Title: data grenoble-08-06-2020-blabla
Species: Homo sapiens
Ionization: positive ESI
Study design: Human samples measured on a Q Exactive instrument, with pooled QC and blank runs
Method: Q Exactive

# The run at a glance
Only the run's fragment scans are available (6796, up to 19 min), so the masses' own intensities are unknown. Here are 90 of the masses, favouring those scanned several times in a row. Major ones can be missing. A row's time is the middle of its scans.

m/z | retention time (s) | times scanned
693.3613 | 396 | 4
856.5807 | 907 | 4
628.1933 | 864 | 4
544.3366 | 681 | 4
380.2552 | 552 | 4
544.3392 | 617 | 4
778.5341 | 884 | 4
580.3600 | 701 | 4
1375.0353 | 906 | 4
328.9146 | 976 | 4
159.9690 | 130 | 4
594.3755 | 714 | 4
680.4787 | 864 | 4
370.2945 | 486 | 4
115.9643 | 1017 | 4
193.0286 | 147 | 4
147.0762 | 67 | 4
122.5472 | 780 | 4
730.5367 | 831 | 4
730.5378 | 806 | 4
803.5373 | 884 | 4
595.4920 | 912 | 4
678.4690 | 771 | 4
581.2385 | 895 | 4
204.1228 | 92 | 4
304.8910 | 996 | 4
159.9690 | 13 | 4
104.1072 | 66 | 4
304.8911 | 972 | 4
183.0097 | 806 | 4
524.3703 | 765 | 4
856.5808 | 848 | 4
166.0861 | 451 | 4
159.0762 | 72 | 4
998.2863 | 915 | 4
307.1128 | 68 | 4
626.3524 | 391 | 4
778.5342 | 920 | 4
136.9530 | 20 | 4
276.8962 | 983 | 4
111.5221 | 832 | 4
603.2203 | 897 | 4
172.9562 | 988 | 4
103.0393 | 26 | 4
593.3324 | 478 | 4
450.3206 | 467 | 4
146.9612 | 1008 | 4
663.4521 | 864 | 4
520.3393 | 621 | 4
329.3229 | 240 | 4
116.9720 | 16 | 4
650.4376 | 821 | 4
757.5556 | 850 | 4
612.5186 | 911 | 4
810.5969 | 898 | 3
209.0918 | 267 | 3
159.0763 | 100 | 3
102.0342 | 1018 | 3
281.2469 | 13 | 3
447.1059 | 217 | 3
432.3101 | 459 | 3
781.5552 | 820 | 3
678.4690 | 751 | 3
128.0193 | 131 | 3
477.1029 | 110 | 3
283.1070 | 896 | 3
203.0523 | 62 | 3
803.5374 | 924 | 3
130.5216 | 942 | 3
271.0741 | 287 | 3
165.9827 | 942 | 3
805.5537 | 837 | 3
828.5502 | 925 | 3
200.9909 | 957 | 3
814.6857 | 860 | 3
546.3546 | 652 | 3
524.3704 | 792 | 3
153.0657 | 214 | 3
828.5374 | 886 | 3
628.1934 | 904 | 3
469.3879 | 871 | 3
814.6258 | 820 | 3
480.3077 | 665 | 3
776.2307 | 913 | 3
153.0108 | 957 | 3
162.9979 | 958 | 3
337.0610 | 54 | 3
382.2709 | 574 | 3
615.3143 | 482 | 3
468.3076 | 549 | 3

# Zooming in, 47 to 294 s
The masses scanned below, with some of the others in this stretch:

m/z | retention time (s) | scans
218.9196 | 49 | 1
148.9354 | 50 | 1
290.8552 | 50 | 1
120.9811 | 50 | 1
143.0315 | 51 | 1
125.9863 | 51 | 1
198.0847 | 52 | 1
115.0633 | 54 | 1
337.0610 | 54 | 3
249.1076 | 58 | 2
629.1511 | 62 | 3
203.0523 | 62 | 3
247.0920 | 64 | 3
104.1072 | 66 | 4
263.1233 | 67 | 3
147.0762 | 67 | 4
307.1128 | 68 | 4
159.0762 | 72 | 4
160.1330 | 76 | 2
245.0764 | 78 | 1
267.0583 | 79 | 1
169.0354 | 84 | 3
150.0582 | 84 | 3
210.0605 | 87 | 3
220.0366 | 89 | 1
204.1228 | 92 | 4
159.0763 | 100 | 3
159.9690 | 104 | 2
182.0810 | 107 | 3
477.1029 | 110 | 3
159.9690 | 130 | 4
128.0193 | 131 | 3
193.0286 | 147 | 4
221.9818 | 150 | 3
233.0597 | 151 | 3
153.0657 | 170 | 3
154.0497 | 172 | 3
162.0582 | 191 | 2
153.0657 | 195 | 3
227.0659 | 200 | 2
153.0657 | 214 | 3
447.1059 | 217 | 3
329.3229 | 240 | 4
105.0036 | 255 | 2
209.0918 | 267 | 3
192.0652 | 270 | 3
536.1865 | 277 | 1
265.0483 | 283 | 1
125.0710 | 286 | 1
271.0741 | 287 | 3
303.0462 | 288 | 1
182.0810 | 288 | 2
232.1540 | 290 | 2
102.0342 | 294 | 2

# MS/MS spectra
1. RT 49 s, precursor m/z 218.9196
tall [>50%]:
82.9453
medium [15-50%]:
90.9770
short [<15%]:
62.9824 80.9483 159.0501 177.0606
Ion formula probably C3HCl2F3NaO2+. Confidence 0.58.
Candidates for C3HCl2F3O2 [M+Na]+, with the chance of each:
  dichloromethyl 2,2,2-trifluoroacetate, O=C(OC(Cl)Cl)C(F)(F)F 36%
  not listed 64%
Peaks:
  82.9453 = CHCl2+ (C2F3NaO2 lost)

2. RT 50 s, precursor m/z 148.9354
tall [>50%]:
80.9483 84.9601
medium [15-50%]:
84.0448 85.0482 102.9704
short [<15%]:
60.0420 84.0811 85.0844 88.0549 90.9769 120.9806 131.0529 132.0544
Reads as inorganic or metal-containing ion. Confidence 0.80.

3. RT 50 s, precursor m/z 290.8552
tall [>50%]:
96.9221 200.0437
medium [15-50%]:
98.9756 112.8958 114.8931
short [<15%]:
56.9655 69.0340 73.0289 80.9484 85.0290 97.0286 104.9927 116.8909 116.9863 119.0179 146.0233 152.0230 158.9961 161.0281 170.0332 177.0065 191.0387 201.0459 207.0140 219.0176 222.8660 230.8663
Reads as inorganic or metal-containing ion. This scan alone may not settle the call. Confidence 0.78.

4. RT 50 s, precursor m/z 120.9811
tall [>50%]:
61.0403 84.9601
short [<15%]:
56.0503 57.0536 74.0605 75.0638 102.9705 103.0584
Reads as calcium adduct ion (CaCH5O4+). Confidence 0.68.

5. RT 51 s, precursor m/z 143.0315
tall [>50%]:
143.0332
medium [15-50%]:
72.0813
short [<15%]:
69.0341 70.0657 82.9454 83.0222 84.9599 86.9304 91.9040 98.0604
No confident formula. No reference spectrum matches.

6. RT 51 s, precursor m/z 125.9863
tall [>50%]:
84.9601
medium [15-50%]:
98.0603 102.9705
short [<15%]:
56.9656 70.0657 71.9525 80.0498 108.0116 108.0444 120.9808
Reads as calcium adduct ion (CaC3H4NO2+). Confidence 0.65.

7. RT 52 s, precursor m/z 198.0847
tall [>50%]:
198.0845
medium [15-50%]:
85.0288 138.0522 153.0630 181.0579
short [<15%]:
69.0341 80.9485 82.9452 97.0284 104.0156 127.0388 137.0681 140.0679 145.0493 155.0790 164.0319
[M+Na]+ of C6H13N3O3, probably Citrulline, NC(=O)NCCCC(N)C(=O)O. Confidence 0.85.
Candidates for C6H13N3O3 [M+Na]+, with the chance of each:
  Citrulline, NC(=O)NCCCC(N)C(=O)O 85%
  not listed 15%
Peaks:
  69.0341 = C4H5O+ (C2H8N3NaO2 lost)
  85.0288 = C4H5O2+ (C2H8N3NaO lost)
  97.0284 = C5H5O2+
  137.0681 = C5H10N2NaO+ (CH3NO2 lost)
  138.0522 = C5H9NNaO2+ (CH4N2O lost)
  140.0679 = C5H11NNaO2+ (CH2N2O lost)
  153.0630 = C5H10N2NaO2+ (CH3NO lost)
  155.0790 = C5H12N2NaO2+ (HNCO lost)
  181.0579 = C6H10N2NaO3+ (NH3 lost)
  198.0845 = C6H13N3NaO3+ (precursor)

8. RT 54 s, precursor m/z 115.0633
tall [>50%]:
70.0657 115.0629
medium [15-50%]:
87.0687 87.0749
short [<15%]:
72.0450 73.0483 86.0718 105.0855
Mass differences fit CO to 87.0687. Low-mass fragments fit 70.0657 C4H8N+. No confident formula. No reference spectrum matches.

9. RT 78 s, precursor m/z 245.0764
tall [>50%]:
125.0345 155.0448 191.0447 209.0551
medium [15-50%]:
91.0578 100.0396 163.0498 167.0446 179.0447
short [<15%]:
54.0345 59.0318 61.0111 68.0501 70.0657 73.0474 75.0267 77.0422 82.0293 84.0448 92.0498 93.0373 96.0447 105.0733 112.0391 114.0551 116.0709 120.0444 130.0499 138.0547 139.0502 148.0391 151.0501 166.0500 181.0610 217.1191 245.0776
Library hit: Pseudouridine; C9H12N2O6; [M+H]+; c1(C2OC(CO)C(O)C2O)cnc(O)nc1O.
Peaks:
  82.0293 = C4H4NO+ (C5H9NO5 lost)
  84.0448 = C4H6NO+ (C5H7NO5 lost)
  92.0498 = C6H6N+ (C3H7NO6 lost)
  96.0447 = C5H6NO+ (C4H7NO5 lost)
  100.0396 = C4H6NO2+ (C5H7NO4 lost)
  112.0391 = C5H6NO2+ (C4H7NO4 lost)
  120.0444 = C7H6NO+ (C2H7NO5 lost)
  125.0345 = C5H5N2O2+ (C4H8O4 lost)
  138.0547 = C7H8NO2+ (C2H5NO4 lost)
  139.0502 = C6H7N2O2+ (C3H6O4 lost)
  148.0391 = C8H6NO2+
  151.0501 = C7H7N2O2+ (C2H6O4 lost)
  155.0448 = C6H7N2O3+ (C3H6O3 lost)
  163.0498 = C8H7N2O2+
  166.0500 = C8H8NO3+ (CH5NO3 lost)
  167.0446 = C7H7N2O3+ (C2H6O3 lost)
  179.0447 = C8H7N2O3+
  181.0610 = C8H9N2O3+ (CH2O2 + H2O lost)
  191.0447 = C9H7N2O3+ (3 H2O lost)
  209.0551 = C9H9N2O4+ (2 H2O lost)
  245.0776 = C9H13N2O6+ (precursor)

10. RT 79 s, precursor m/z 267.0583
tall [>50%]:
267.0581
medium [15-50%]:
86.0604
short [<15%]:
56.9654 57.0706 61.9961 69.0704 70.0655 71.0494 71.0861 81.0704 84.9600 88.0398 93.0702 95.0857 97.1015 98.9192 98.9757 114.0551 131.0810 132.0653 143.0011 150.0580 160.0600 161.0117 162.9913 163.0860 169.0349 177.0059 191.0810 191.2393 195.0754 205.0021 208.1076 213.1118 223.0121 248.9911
Comes out with scan 9, and together they fit one molecule, C9H12N2O6, as [M+H]+ there and [M+Na]+ here. [M+Na]+ of C9H12N2O6, probably Pseudouridine, O=c1[nH]cc(C2OC(CO)C(O)C2O)c(=O)[nH]1. This ion alone may not settle the call. Confidence 0.81.
Peaks:
  57.0706 = C4H9+
  69.0704 = C5H9+ (C4H3N2NaO6 lost)
  70.0655 = C4H8N+ (C5H4NNaO6 lost)
  71.0494 = C4H7O+ (C5H5N2NaO5 lost)
  71.0861 = C5H11+ (C4HN2NaO6 lost)
  81.0704 = C6H9+ (C3H3N2NaO6 lost)
  86.0604 = C4H8NO+ (C5H4NNaO5 lost)
  88.0398 = C3H6NO2+ (C6H6NNaO4 lost)
  93.0702 = C7H9+ (C2H3N2NaO6 lost)
  95.0857 = C7H11+ (C2HN2NaO6 lost)
  114.0551 = C5H8NO2+ (C4H4NNaO4 lost)
  131.0810 = C5H11N2O2+ (C4HNaO4 lost)
  132.0653 = C5H10NO3+ (C4H2NNaO3 lost)
  160.0600 = C6H10NO4+ (C3H2NNaO2 lost)
  267.0581 = C9H12N2NaO6+ (precursor)

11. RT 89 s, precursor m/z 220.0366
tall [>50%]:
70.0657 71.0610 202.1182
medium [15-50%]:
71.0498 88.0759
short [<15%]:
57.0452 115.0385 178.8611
Ion formula C9H11KNO3+; adduct and structure open. This ion alone may not settle the call. Some main peaks are unassigned, so the spectrum may be mixed.

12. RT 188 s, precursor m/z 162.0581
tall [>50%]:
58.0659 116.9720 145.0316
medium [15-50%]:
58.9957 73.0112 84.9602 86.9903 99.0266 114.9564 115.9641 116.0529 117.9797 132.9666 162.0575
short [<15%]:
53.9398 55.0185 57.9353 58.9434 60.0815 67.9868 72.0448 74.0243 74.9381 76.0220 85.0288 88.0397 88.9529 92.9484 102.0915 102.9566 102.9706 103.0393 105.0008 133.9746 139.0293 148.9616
Likely formula C6H11NO2S ([M+H]+, ion C6H12NO2S+). Confidence 0.96.
Candidates for C6H11NO2S [M+H]+, with the chance of each:
  CC1(C)NC(C(=O)O)CS1 10%
  2-ethyl-1,3-thiazolidine-4-carboxylic acid, CCC1NC(C(=O)O)CS1 9%
  not listed 81%
Peaks:
  55.0185 = C3H3O+ (C3H9NOS lost)
  58.0659 = C3H8N+ (C3H4O2S lost)
  58.9957 = C2H3S+ (C4H9NO2 lost)
  60.0815 = C3H10N+ (C3H2O2S lost)
  72.0448 = C3H6NO+ (C3H6OS lost)
  73.0112 = C3H5S+ (C3H7NO2 lost)
  74.0243 = C2H4NO2+ (C4H8S lost)
  76.0220 = C2H6NS+ (C4H6O2 lost)
  85.0288 = C4H5O2+ (C2H7NS lost)
  86.9903 = C3H3OS+ (C3H9NO lost)
  88.0397 = C3H6NO2+ (C3H6S lost)
  99.0266 = C5H7S+ (CH5NO2 lost)
  102.0915 = C5H12NO+ (COS lost)
  105.0008 = C3H5O2S+ (C3H7N lost)
  116.0529 = C5H10NS+ (CH2O2 lost)
  145.0316 = C6H9O2S+ (NH3 lost)
  162.0575 = C6H12NO2S+ (precursor)

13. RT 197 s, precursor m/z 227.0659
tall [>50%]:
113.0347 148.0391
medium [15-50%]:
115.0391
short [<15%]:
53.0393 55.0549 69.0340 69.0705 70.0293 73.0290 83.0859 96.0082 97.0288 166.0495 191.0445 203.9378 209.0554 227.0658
Likely formula C9H10N2O5 ([M+H]+, ion C9H11N2O5+). Confidence 0.78.
Candidates for C9H10N2O5 [M+H]+, with the chance of each:
  O=c1ccn(C2=CC(O)C(CO)O2)c(=O)[nH]1 16%
  O=c1ccn(C2OC(CO)=CC2O)c(=O)[nH]1 12%
  O=c1ccn2c(n1)OCC1OC2C(O)C1O 4%
  O=c1ccn2c(n1)OC1C(CO)OC2C1O 3%
  not listed 65%
Peaks:
  70.0293 = C3H4NO+ (C6H7NO4 lost)
  73.0290 = C3H5O2+ (C6H6N2O3 lost)
  97.0288 = C5H5O2+ (C4H6N2O3 lost)
  113.0347 = C4H5N2O2+ (C5H6O3 lost)
  148.0391 = C8H6NO2+ (CH5NO3 lost)
  191.0445 = C9H7N2O3+ (2 H2O lost)
  209.0554 = C9H9N2O4+ (H2O lost)
  227.0658 = C9H11N2O5+ (precursor)

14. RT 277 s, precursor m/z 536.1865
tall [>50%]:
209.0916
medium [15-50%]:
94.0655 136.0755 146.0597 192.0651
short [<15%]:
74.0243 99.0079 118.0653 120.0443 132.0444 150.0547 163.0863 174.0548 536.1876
Ion C23H25F3N7O5+; neutral C23H24F3N7O5, RDBE 14; structure open.
Peaks:
  74.0243 = C2H4NO2+
  99.0079 = C4H3O3+
  118.0653 = C8H8N+
  120.0443 = C7H6NO+
  136.0755 = C8H10NO+
  150.0547 = C8H8NO2+
  163.0863 = C9H11N2O+
  174.0548 = C10H8NO2+
  209.0916 = C10H13N2O3+
  536.1876 = C23H25F3N7O5+ (precursor)

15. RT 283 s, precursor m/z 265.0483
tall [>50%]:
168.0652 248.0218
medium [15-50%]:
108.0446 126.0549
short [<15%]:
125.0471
Likely formula C8H9NO6S ([M+NH4]+, ion C8H13N2O6S+). Confidence 1.00.
Candidates for C8H9NO6S [M+NH4]+, with the chance of each:
  (5-acetamido-2-hydroxyphenyl) hydrogen sulfate, CC(=O)Nc1ccc(O)c(OS(=O)(=O)O)c1 17%
  CC(=O)Nc1ccc(OS(=O)(=O)O)c(O)c1 (in silico) 11%
  4-(acetylamino)-3-hydroxyphenyl hydrogen sulfate, CC(=O)Nc1ccc(OS(=O)(=O)O)cc1O 5%
  not listed 67%
Peaks:
  108.0446 = C6H6NO+ (C2H7NO5S lost)
  126.0549 = C6H8NO2+ (C2H5NO4S lost)
  168.0652 = C8H10NO3+ (H3NO3S lost)
  248.0218 = C8H10NO6S+ (NH3 lost)

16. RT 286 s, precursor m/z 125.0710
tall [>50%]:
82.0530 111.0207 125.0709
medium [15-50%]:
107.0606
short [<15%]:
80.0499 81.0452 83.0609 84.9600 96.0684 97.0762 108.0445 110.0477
Ion formula C6H9N2O+; adduct and structure open. Confidence 0.92.
Candidates for C6H8N2O [M+H]+, with the chance of each:
  1-(1H-imidazol-5-yl)propan-2-one, CC(=O)Cc1cnc[nH]1 6%
  3-(1H-imidazol-5-yl)propanal, O=CCCc1cnc[nH]1 5%
  2-(1H-pyrrol-2-ylamino)acetaldehyde, O=CCNc1ccc[nH]1 3%
  not listed 86%
Peaks:
  81.0452 = C4H5N2+ (C2H4O lost)
  83.0609 = C4H7N2+ (C2H2O lost)
  97.0762 = C5H9N2+ (CO lost)
  107.0606 = C6H7N2+ (H2O lost)
  125.0709 = C6H9N2O+ (precursor)

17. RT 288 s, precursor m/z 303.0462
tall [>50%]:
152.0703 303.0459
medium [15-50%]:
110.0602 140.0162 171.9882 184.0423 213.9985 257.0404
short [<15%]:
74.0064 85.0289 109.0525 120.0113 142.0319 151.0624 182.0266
Likely formula C11H14N2O4S2 ([M+H]+, ion C11H15N2O4S2+). Confidence 0.95.
Candidates for C11H14N2O4S2 [M+H]+, with the chance of each:
  CC(=O)Nc1ccc(O)c(SSCC(N)C(=O)O)c1 (in silico) 19%
  CC(=O)Nc1ccc(O)cc1SSCC(N)C(=O)O (in silico) 3%
  not listed 78%
Peaks:
  74.0064 = C2H4NS+
  85.0289 = C4H5O2+
  110.0602 = C6H8NO+ (C5H7NO3S2 lost)
  120.0113 = C3H6NO2S+ (C8H9NO2S lost)
  140.0162 = C6H6NOS+ (C5H9NO3S lost)
  142.0319 = C6H8NOS+ (C5H7NO3S lost)
  152.0703 = C8H10NO2+ (C3H5NO2S2 lost)
  171.9882 = C6H6NOS2+ (C5H9NO3 lost)
  182.0266 = C8H8NO2S+ (C3H7NO2S lost)
  184.0423 = C8H10NO2S+ (C3H5NO2S lost)
  213.9985 = C8H8NO2S2+ (C3H7NO2 lost)
  303.0459 = C11H15N2O4S2+ (precursor)

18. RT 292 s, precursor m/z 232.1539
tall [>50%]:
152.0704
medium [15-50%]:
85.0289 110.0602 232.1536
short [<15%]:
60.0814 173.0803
Ion formula C11H22NO4+; adduct and structure open. Confidence 1.00. Likely class: Fatty Acyls.
Peaks:
  85.0289 = C4H5O2+ (C7H17NO2 lost)
  110.0602 = C6H8NO+
  152.0704 = C8H10NO2+
  173.0803 = C8H13O4+ (C3H9N lost)
  232.1536 = C11H22NO4+ (precursor)

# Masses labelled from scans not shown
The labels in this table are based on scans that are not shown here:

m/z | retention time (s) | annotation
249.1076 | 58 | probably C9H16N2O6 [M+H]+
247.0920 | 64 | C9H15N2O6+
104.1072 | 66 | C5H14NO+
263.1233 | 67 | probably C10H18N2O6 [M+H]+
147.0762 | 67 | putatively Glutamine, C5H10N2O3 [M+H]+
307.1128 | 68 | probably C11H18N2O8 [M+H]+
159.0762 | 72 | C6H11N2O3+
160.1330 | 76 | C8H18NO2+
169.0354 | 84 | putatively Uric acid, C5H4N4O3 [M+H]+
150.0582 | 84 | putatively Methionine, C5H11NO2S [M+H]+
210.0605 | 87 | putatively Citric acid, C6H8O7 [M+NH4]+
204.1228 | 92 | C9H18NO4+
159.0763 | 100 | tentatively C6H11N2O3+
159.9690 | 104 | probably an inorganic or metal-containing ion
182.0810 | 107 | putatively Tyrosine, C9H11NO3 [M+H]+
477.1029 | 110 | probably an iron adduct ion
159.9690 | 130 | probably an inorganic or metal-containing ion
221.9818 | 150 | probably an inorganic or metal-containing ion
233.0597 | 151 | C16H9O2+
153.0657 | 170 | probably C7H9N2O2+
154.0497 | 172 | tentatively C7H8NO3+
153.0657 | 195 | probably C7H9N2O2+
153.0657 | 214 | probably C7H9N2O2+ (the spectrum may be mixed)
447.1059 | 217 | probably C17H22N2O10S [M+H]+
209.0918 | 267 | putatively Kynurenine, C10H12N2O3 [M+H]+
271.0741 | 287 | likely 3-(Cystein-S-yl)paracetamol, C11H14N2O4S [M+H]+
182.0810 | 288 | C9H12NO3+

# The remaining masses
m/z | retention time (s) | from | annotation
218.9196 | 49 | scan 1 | tentatively C3HCl2F3NaO2+
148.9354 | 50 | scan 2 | probably an inorganic or metal-containing ion
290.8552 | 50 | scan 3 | probably an inorganic or metal-containing ion
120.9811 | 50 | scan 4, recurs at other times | probably a calcium adduct ion (perhaps background, or a peak's tail)
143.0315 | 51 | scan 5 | unassigned
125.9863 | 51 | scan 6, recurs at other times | probably a calcium adduct ion (perhaps background, or a peak's tail)
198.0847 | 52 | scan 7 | likely Citrulline, C6H13N3O3 [M+Na]+
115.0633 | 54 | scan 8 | unassigned
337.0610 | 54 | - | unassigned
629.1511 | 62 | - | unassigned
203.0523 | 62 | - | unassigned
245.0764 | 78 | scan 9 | putatively Pseudouridine, C9H12N2O6 [M+H]+
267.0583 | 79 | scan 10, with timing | probably [M+Na]+ of the molecule that gives 245.0764 (putatively Pseudouridine)
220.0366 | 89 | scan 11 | probably C9H11KNO3+ (the spectrum may be mixed)
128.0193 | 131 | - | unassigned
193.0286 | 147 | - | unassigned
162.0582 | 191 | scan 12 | probably C6H11NO2S [M+H]+
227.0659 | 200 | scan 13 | probably C9H10N2O5 [M+H]+
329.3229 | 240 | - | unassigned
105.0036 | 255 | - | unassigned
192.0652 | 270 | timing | probably [M+H-NH3]+ of the molecule that gives 209.0918 (putatively Kynurenine)
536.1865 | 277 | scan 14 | C23H25F3N7O5+
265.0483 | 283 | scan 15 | probably C8H9NO6S [M+NH4]+
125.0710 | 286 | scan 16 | C6H9N2O+
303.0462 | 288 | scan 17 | probably C11H14N2O4S2 [M+H]+
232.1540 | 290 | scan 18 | C11H22NO4+
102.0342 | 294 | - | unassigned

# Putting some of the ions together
- At 78 s, 2 masses probably come from one molecule, putatively Pseudouridine (C9H12N2O6): 245.0764 [M+H]+ and 267.0583 [M+Na]+.
- At 267 s, 2 masses probably come from one molecule, putatively Kynurenine (C10H12N2O3): 209.0918 [M+H]+ and 192.0652 [M+H-NH3]+.